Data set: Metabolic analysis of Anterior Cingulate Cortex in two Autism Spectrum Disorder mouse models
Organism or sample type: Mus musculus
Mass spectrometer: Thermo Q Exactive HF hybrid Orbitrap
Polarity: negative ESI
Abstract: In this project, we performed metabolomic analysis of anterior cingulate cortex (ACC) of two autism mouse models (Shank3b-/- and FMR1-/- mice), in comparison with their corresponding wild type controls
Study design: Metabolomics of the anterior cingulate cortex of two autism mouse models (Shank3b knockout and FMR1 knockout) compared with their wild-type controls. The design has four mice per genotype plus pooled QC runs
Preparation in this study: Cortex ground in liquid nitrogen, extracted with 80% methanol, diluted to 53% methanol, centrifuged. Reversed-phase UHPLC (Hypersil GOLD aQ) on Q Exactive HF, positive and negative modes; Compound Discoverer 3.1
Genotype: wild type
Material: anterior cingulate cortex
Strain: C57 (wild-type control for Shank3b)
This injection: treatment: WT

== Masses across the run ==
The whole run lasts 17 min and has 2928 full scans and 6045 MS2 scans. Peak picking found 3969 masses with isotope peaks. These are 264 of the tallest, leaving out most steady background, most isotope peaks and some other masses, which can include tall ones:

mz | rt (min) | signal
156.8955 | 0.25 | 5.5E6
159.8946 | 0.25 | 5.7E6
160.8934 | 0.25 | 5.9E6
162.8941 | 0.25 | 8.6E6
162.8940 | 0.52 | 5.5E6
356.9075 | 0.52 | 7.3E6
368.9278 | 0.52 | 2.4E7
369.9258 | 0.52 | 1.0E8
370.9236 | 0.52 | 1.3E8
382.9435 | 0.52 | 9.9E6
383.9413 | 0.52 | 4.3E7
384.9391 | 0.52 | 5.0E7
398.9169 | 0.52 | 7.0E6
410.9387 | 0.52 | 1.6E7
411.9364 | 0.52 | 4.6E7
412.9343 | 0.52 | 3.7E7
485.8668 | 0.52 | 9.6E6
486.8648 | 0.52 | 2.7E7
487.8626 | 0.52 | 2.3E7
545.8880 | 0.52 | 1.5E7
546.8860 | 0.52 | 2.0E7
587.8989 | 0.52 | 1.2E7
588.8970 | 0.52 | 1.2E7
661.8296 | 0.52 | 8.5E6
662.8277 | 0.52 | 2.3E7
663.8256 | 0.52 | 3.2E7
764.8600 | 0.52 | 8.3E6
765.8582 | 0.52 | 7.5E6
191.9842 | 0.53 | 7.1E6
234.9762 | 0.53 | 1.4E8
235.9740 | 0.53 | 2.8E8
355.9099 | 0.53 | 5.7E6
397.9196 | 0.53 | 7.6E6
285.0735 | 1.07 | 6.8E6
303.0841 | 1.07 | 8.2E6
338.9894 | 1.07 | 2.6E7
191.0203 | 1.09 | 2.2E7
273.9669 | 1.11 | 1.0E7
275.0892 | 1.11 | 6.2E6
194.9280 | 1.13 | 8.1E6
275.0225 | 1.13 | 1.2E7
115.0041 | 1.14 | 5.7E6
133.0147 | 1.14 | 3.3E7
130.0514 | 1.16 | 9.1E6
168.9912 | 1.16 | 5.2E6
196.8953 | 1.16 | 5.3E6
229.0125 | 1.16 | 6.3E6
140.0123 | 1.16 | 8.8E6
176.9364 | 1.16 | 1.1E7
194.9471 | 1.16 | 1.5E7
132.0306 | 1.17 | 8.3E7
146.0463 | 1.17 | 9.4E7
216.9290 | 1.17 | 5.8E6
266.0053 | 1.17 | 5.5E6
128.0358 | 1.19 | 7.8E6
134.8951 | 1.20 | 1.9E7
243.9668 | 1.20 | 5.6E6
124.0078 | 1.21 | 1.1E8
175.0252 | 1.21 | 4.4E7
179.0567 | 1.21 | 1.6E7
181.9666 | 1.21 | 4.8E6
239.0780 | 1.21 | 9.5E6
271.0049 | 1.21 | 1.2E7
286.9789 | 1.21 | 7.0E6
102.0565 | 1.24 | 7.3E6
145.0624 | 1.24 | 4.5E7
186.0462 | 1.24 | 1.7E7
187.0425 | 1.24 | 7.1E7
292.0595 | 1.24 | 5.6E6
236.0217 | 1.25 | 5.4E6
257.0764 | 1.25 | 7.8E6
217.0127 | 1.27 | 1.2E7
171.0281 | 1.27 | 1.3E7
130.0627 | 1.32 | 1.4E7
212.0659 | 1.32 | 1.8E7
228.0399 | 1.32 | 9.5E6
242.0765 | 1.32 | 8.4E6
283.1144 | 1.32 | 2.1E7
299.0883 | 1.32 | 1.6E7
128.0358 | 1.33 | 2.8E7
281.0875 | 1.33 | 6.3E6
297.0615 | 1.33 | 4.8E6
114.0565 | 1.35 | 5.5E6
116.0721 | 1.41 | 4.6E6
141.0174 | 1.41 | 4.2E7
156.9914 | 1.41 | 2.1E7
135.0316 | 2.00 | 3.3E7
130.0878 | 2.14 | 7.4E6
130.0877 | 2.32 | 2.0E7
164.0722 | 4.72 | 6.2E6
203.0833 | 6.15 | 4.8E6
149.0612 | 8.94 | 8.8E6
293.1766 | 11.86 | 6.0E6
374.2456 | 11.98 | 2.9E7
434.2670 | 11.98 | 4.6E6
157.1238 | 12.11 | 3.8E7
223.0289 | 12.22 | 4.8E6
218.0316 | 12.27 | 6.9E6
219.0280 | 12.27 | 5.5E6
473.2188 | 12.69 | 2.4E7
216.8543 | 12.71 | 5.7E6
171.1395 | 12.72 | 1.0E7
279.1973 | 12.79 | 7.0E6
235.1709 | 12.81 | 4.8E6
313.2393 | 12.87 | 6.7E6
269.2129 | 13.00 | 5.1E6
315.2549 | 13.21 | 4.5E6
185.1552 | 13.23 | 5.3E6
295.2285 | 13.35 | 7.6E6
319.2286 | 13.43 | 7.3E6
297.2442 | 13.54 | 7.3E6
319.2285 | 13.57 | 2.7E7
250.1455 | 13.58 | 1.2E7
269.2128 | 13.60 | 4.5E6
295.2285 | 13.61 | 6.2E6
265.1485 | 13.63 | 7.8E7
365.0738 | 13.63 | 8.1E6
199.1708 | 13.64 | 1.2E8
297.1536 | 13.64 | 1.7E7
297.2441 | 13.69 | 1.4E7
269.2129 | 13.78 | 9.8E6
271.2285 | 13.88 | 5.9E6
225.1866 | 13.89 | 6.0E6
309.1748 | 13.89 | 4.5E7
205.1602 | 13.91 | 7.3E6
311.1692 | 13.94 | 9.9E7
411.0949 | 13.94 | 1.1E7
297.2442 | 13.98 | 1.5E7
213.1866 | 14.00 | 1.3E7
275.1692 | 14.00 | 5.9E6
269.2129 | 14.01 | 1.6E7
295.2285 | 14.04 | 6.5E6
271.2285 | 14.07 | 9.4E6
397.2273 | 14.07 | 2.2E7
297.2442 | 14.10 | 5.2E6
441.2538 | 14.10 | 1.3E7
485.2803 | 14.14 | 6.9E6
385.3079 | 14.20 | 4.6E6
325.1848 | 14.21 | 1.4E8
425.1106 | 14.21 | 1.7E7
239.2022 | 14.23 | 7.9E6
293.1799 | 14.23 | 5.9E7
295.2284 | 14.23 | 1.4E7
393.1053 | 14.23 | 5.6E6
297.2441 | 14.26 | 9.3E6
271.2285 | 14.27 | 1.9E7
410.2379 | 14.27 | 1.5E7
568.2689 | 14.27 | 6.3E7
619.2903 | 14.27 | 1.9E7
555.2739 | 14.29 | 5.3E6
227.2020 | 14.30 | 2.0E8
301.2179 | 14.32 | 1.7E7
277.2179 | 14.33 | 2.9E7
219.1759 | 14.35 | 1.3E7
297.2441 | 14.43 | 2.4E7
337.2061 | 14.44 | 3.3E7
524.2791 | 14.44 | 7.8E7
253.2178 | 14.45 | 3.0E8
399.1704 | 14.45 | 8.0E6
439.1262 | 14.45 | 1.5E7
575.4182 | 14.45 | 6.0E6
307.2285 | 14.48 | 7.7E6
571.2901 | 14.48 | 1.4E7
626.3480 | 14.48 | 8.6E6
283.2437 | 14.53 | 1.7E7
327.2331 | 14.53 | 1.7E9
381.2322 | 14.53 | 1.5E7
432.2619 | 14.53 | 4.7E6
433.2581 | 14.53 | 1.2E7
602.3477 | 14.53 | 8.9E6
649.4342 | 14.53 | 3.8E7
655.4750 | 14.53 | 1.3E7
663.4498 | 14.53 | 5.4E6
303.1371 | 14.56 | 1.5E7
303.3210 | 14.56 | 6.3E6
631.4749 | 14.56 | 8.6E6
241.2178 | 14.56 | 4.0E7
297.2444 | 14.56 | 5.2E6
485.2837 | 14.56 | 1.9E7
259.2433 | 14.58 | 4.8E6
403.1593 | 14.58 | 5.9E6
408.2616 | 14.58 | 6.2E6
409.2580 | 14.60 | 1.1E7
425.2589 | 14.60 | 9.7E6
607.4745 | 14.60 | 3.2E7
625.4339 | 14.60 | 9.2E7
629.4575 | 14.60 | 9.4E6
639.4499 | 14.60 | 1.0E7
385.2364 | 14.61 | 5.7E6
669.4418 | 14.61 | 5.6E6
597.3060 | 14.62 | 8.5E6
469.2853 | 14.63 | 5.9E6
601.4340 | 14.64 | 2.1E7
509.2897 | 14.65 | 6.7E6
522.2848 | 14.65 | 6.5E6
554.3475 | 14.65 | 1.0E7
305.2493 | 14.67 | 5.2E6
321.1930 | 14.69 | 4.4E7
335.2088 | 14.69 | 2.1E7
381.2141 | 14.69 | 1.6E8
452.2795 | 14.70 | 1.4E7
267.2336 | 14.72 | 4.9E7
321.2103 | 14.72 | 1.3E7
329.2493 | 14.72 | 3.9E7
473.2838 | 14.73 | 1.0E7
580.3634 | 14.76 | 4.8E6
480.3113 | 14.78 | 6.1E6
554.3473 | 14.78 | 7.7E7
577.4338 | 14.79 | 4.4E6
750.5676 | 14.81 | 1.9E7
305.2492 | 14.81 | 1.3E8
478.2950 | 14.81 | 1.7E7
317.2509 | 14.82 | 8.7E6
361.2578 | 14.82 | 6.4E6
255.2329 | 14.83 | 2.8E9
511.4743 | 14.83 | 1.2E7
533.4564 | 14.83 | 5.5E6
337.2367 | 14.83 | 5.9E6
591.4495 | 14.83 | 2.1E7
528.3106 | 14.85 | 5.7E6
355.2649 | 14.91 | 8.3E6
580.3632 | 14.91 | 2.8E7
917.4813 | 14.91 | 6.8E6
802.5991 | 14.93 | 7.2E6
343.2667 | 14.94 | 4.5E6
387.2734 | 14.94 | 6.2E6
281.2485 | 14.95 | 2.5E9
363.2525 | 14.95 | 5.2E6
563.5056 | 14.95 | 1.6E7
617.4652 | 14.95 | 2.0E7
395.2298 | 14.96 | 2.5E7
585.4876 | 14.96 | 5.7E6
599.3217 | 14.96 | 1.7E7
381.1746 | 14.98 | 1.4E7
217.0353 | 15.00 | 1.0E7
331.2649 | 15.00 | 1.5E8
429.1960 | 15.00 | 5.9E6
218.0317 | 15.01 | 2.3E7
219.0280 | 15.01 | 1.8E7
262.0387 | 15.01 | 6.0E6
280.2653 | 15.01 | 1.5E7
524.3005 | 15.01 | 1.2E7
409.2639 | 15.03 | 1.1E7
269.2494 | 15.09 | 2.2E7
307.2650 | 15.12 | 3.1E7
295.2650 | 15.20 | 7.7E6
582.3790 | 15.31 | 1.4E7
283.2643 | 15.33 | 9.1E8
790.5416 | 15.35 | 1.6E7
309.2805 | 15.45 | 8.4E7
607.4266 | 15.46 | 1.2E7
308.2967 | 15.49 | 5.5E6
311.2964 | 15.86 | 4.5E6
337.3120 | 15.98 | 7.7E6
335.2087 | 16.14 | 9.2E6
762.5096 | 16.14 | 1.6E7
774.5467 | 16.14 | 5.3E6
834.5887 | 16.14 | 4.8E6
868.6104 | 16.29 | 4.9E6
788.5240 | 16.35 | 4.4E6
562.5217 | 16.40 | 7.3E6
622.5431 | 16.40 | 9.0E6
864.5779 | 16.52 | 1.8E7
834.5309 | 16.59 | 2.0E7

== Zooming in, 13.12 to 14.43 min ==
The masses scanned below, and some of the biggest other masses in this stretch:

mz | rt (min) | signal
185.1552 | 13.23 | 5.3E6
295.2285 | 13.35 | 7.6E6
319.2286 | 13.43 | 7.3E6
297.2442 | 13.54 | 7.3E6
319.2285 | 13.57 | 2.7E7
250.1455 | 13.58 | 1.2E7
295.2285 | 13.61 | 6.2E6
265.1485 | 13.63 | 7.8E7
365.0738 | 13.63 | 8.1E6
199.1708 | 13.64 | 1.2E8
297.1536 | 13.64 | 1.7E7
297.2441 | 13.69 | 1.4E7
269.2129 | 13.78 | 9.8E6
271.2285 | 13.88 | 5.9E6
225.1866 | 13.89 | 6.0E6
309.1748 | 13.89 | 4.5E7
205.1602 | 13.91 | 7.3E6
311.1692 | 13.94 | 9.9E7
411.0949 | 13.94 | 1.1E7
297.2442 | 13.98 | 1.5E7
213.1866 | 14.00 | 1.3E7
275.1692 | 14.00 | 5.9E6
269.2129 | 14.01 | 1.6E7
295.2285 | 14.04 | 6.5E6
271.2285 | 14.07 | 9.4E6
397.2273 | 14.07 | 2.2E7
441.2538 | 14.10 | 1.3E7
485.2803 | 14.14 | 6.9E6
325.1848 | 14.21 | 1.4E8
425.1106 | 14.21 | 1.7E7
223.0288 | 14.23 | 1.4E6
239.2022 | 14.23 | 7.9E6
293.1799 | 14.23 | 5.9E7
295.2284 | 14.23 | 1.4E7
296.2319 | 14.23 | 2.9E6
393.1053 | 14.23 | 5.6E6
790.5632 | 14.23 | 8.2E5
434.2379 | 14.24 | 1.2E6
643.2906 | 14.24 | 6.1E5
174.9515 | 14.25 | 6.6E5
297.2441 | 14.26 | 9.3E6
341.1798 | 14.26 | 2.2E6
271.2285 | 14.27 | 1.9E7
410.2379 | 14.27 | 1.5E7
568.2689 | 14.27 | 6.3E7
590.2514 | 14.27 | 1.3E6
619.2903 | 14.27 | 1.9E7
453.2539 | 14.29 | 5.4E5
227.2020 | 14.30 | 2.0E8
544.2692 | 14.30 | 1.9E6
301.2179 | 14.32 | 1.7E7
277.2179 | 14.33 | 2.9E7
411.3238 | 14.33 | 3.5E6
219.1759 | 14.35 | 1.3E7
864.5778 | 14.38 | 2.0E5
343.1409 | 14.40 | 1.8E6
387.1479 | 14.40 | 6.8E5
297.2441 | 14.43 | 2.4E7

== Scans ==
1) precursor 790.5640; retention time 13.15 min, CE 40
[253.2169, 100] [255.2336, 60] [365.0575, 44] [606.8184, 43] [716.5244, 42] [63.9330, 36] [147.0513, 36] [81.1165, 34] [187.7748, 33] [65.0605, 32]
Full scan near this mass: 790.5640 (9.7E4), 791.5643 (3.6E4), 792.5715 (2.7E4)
The fragments point to phosphatidylcholine: PC 16:0_16:1, C40H78NO8P, [M+CH3COO]-.
Assigned peaks:
- 716.5244 = C39H75NO8P- (C3H6O2 lost)
- 255.2336 = C16H31O2-

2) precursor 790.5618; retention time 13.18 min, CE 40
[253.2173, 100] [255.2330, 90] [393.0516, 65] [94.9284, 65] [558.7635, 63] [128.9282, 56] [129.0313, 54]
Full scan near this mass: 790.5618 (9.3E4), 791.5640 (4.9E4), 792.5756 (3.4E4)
Tentative composition C42H81NO10P-.

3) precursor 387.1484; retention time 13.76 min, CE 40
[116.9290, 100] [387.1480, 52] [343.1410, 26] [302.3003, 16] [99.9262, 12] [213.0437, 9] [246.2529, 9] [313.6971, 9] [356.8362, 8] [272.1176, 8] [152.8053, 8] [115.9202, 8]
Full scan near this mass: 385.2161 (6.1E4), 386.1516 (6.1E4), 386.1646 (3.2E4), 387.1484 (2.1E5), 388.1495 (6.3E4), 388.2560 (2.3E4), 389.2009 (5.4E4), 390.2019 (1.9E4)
Reads as iron adduct ion (FeC17H31O6-). (p = 0.52)

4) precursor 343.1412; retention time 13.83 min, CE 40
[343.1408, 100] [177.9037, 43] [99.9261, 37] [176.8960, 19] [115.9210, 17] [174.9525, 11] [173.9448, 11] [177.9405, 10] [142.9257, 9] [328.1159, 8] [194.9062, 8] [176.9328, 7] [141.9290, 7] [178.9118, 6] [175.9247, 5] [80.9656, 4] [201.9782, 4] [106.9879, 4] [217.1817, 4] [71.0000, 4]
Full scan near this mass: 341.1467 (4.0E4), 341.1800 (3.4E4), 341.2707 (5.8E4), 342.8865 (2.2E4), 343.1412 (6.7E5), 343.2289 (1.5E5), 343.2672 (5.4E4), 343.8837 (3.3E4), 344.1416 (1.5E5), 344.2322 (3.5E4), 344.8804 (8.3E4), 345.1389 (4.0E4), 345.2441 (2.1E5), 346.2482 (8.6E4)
Likely metal adduct ion. (p = 0.76)

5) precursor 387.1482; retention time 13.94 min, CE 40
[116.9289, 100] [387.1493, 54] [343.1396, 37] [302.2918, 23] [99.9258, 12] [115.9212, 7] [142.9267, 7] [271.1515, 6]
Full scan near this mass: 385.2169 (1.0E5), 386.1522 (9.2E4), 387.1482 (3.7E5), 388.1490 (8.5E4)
Reads as iron adduct ion (FeC17H31O6-). (p = 0.52)

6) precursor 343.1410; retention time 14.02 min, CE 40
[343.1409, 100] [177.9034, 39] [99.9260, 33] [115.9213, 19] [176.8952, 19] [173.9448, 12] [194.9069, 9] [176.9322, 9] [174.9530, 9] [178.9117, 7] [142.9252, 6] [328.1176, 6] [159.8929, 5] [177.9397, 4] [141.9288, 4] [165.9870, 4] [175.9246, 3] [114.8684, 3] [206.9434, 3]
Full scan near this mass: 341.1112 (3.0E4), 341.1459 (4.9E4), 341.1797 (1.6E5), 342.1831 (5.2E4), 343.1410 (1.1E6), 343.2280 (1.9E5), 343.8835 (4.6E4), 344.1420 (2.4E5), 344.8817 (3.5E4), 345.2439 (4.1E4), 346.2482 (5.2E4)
Likely metal adduct ion. (p = 0.76)

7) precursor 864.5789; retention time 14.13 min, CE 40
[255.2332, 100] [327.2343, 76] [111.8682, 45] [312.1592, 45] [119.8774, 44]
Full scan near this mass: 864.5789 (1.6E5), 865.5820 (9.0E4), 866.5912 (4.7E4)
Tentative composition C48H83NO10P-. (p = 0.81).
Assigned peaks:
- 327.2343 = C22H31O2-
- 312.1592 = C12H27NO6P-
- 255.2332 = C16H31O2-

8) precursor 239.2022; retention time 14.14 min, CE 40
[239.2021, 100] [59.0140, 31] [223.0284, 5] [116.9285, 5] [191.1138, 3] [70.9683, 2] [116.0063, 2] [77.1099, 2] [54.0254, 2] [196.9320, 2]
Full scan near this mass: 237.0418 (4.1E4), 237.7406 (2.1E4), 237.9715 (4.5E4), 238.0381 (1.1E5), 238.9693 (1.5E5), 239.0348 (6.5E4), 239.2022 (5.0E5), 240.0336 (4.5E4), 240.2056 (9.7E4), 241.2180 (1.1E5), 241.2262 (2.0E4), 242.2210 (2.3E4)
Composition C15H27O2-; not identified further. (p = 0.99).
Assigned peaks:
- 239.2021 = C15H27O2- (precursor)
- 59.0140 = C2H3O2- (C13H24 lost)

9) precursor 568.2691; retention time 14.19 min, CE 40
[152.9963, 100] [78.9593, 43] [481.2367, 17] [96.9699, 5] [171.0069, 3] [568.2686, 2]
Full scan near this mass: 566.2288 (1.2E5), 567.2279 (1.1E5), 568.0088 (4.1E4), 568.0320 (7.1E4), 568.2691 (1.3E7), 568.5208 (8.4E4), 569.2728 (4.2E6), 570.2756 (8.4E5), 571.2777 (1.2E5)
Probably LPS 22:6, C28H44NO9P, as [M-H]-. (p = 0.87).
Assigned peaks:
- 568.2686 = C28H43NO9P- (precursor)
- 481.2367 = C25H38O7P- (C3H5NO2 lost)
- 152.9963 = C3H6O5P-
- 96.9699 = H2O4P-
- 78.9593 = O3P-

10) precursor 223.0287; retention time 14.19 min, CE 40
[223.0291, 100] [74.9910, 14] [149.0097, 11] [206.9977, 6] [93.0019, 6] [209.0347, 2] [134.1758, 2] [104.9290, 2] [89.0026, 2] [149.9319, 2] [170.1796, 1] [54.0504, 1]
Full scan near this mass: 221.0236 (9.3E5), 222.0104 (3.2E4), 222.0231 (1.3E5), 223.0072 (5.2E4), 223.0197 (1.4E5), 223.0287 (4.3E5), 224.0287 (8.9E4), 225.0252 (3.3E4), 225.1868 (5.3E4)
Ranked ion formulas (unconfirmed): C7H11O6S- 0.84. If right, neutral C7H12O6S, [M-H]-. Under C7H11O6S-: assigned product ions: 206.9977 C6H7O6S-, 149.0097 C4H5O6-, 93.0019 C2H5O2S-, 74.9910 C2H3OS-.

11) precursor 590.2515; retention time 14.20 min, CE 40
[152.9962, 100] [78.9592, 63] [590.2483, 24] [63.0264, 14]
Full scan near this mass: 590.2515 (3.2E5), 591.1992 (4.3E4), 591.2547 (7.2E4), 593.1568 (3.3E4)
Appears at about the same time as scan 9, and together they fit one molecule, C28H44NO9P, as [M-H]- there and [M+Na-2H]- here. A weak lead: LPS 22:6, C28H44NO9P, [M+Na-2H]-. Another ion of the same compound would help confirm this. (p = 0.51).
Assigned peaks:
- 590.2483 = C28H42NNaO9P- (precursor)
- 78.9592 = O3P-

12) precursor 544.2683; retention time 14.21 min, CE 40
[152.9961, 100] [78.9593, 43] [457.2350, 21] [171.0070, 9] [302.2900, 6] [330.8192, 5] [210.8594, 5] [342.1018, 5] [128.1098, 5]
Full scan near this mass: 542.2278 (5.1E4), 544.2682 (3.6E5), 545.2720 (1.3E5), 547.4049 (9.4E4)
Composition C26H43NO9P-; not identified further. (p = 1.00). Class: Glycerophospholipids.
Assigned peaks:
- 171.0070 = C3H8O6P-
- 152.9961 = C3H6O5P-
- 78.9593 = O3P-

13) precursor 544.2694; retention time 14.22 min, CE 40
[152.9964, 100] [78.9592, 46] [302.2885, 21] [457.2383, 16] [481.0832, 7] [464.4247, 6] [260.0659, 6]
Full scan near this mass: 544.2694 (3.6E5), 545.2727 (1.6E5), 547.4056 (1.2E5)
Composition C26H43NO9P-; not identified further. (p = 1.00). Class: Glycerophospholipids.
Assigned peaks:
- 457.2383 = C23H38O7P- (C3H5NO2 lost)
- 152.9964 = C3H6O5P-
- 78.9592 = O3P-

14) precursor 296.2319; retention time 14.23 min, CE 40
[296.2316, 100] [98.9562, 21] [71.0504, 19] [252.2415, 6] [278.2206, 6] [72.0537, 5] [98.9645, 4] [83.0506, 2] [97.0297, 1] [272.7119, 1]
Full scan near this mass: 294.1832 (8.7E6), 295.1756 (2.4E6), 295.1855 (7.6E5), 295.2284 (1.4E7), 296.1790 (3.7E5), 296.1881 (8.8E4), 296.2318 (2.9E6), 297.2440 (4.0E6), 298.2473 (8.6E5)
Composition C18H31O3-; not identified further. What was isolated is the M+1 isotope of that ion.

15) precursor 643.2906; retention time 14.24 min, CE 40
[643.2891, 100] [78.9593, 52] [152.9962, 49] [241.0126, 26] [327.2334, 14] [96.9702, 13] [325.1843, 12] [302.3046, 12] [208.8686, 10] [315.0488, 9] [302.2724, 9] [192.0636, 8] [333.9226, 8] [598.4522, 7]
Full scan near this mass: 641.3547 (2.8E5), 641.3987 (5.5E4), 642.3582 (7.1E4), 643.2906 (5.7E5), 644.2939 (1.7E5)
lysophosphatidylinositol; LPI 22:6; C31H49O12P; [M-H]-.
Assigned peaks:
- 643.2891 = C31H48O12P- (precursor)
- 327.2334 = C22H31O2-
- 315.0488 = C9H16O10P-
- 241.0126 = C6H10O8P-
- 152.9962 = C3H6O5P-
- 96.9702 = H2O4P-
- 78.9593 = O3P-

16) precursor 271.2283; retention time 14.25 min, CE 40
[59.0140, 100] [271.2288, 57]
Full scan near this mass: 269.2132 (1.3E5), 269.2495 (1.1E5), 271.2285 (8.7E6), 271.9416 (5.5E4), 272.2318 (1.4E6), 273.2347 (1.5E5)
Composition C16H31O3-; not identified further. (p = 1.00). Class: Fatty Acyls.
Assigned peaks:
- 271.2288 = C16H31O3- (precursor)
- 59.0140 = C2H3O2-

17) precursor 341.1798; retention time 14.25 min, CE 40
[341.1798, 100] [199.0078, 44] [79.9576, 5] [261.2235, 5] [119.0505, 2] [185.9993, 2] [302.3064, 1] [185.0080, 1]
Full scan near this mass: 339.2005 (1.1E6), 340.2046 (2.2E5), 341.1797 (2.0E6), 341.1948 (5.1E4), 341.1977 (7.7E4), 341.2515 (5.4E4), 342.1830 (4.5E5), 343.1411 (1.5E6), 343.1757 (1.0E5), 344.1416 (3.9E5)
Composition C18H29O4S-; not identified further. (p = 1.00).
Assigned peaks:
- 341.1798 = C18H29O4S- (precursor)
- 261.2235 = C18H29O- (SO3 lost)
- 199.0078 = C8H7O4S- (C10H22 lost)
- 119.0505 = C8H7O-

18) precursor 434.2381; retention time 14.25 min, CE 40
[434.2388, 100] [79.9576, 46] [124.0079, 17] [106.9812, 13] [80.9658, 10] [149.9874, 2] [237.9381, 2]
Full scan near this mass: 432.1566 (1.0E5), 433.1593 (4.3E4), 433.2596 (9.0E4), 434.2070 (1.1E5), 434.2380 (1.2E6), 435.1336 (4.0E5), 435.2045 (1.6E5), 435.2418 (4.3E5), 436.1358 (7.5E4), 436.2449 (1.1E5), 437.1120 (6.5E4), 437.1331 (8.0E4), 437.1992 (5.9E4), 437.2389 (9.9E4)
A weak lead: FA 22:6 amide of taurine, C24H37NO4S, [M-H]-. (p = 0.78).
Assigned peaks:
- 434.2388 = C24H36NO4S- (precursor)
- 149.9874 = C3H4NO4S-
- 124.0079 = C2H6NO3S-
- 106.9812 = C2H3O3S-
- 80.9658 = HO3S-

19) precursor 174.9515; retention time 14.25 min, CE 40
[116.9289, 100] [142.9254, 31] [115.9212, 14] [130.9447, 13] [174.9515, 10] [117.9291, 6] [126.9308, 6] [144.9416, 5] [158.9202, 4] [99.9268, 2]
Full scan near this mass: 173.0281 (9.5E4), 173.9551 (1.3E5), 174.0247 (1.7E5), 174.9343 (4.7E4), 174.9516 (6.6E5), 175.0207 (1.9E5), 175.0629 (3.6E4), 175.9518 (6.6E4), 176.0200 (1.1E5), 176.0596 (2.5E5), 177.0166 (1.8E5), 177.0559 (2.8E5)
Likely inorganic or metal-containing ion. (p = 0.80)

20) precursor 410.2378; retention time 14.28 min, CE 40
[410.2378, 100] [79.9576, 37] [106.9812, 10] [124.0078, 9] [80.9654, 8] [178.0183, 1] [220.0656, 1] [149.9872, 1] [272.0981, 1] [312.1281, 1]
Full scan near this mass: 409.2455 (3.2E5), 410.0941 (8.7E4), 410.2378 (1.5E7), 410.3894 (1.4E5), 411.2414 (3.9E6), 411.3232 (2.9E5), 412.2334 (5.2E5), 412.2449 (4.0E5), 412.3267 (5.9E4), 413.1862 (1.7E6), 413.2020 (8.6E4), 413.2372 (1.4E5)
A weak lead: FA 20:4 amide of taurine, C22H37NO4S, [M-H]-. (p = 0.51).
Assigned peaks:
- 410.2378 = C22H36NO4S- (precursor)
- 124.0078 = C2H6NO3S-
- 106.9812 = C2H3O3S-
- 80.9654 = HO3S-

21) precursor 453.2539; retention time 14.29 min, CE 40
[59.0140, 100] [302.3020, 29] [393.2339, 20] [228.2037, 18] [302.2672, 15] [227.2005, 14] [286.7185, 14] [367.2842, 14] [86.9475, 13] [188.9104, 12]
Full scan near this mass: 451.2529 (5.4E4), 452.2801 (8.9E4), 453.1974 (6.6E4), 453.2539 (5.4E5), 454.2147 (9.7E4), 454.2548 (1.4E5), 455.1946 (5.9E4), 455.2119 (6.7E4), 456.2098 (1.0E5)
Losses from the precursor: C2H4O2 to 393.2339.

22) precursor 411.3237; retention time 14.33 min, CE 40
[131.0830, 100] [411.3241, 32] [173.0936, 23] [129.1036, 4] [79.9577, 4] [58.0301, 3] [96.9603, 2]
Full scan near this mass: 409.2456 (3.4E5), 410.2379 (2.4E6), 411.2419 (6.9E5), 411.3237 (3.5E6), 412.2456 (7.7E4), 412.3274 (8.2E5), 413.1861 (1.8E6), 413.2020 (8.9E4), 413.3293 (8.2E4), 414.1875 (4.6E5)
Ion C23H43N2O4-, likely [M-H]- of C23H44N2O4; structure open. (p = 0.99).
Assigned peaks:
- 411.3241 = C23H43N2O4- (precursor)
- 173.0936 = C7H13N2O3-
- 131.0830 = C5H11N2O2-
- 129.1036 = C6H13N2O-

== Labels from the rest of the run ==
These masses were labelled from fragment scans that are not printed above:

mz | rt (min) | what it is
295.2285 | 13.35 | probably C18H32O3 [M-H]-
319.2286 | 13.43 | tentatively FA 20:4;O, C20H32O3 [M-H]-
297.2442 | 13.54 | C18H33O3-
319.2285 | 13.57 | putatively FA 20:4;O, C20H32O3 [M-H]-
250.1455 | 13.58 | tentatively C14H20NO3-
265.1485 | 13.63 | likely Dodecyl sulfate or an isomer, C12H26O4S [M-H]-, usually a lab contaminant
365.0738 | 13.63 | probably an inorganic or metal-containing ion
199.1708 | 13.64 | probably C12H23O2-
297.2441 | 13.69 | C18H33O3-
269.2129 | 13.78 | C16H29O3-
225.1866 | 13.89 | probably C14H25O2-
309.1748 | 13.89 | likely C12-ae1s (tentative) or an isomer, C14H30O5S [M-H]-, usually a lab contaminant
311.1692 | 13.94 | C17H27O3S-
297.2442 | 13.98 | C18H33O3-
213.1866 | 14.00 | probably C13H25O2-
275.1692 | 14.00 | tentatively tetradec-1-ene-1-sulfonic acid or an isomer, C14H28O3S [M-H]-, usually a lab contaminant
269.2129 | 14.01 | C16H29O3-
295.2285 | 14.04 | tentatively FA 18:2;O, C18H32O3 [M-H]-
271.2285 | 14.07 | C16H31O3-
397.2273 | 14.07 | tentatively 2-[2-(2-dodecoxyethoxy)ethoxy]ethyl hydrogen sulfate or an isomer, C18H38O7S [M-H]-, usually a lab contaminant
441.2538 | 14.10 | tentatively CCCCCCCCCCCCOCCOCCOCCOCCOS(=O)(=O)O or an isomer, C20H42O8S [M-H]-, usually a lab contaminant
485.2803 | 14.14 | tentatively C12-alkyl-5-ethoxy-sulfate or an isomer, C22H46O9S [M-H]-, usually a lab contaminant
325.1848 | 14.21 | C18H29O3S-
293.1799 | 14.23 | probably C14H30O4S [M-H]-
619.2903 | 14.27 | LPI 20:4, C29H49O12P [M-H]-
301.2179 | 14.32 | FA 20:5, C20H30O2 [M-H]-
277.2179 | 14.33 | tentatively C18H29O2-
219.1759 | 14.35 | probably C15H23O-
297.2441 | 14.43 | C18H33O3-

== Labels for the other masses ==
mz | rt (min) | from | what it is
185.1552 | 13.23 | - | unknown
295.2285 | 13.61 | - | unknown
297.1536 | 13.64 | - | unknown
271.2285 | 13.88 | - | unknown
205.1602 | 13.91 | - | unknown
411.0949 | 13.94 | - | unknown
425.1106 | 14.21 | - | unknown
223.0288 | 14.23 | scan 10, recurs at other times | unknown (perhaps background, or a peak's tail)
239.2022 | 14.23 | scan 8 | C15H27O2-
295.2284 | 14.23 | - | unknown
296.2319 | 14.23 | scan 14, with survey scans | probably an isotope peak of 295.2284
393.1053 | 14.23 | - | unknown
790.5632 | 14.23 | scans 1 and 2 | PC 16:0_16:1, C40H78NO8P [M+CH3COO]-
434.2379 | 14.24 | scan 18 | tentatively FA 22:6 amide of taurine, C24H37NO4S [M-H]-
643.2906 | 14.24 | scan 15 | LPI 22:6, C31H49O12P [M-H]-
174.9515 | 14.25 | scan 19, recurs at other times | probably an inorganic or metal-containing ion (perhaps background, or a peak's tail)
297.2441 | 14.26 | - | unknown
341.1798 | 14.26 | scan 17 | C18H29O4S-
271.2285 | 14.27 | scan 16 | C16H31O3-
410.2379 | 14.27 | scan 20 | tentatively FA 20:4 amide of taurine, C22H37NO4S [M-H]-
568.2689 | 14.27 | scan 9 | likely LPS 22:6, C28H44NO9P [M-H]-
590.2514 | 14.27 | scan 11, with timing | probably [M+Na-2H]- of the molecule that gives 568.2689 (likely LPS 22:6)
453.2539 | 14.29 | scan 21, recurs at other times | unknown (perhaps background, or a peak's tail)
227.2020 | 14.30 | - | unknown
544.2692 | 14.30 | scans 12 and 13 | C26H43NO9P-
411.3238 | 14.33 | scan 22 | probably C23H44N2O4 [M-H]-
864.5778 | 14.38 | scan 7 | tentatively C48H83NO10P-
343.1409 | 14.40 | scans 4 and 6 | probably a metal adduct ion
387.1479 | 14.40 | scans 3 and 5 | probably an iron adduct ion

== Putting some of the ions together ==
- At 14.27 min, 2 masses probably come from one molecule, likely LPS 22:6 (C28H44NO9P): 568.2689 [M-H]- and 590.2514 [M+Na-2H]-.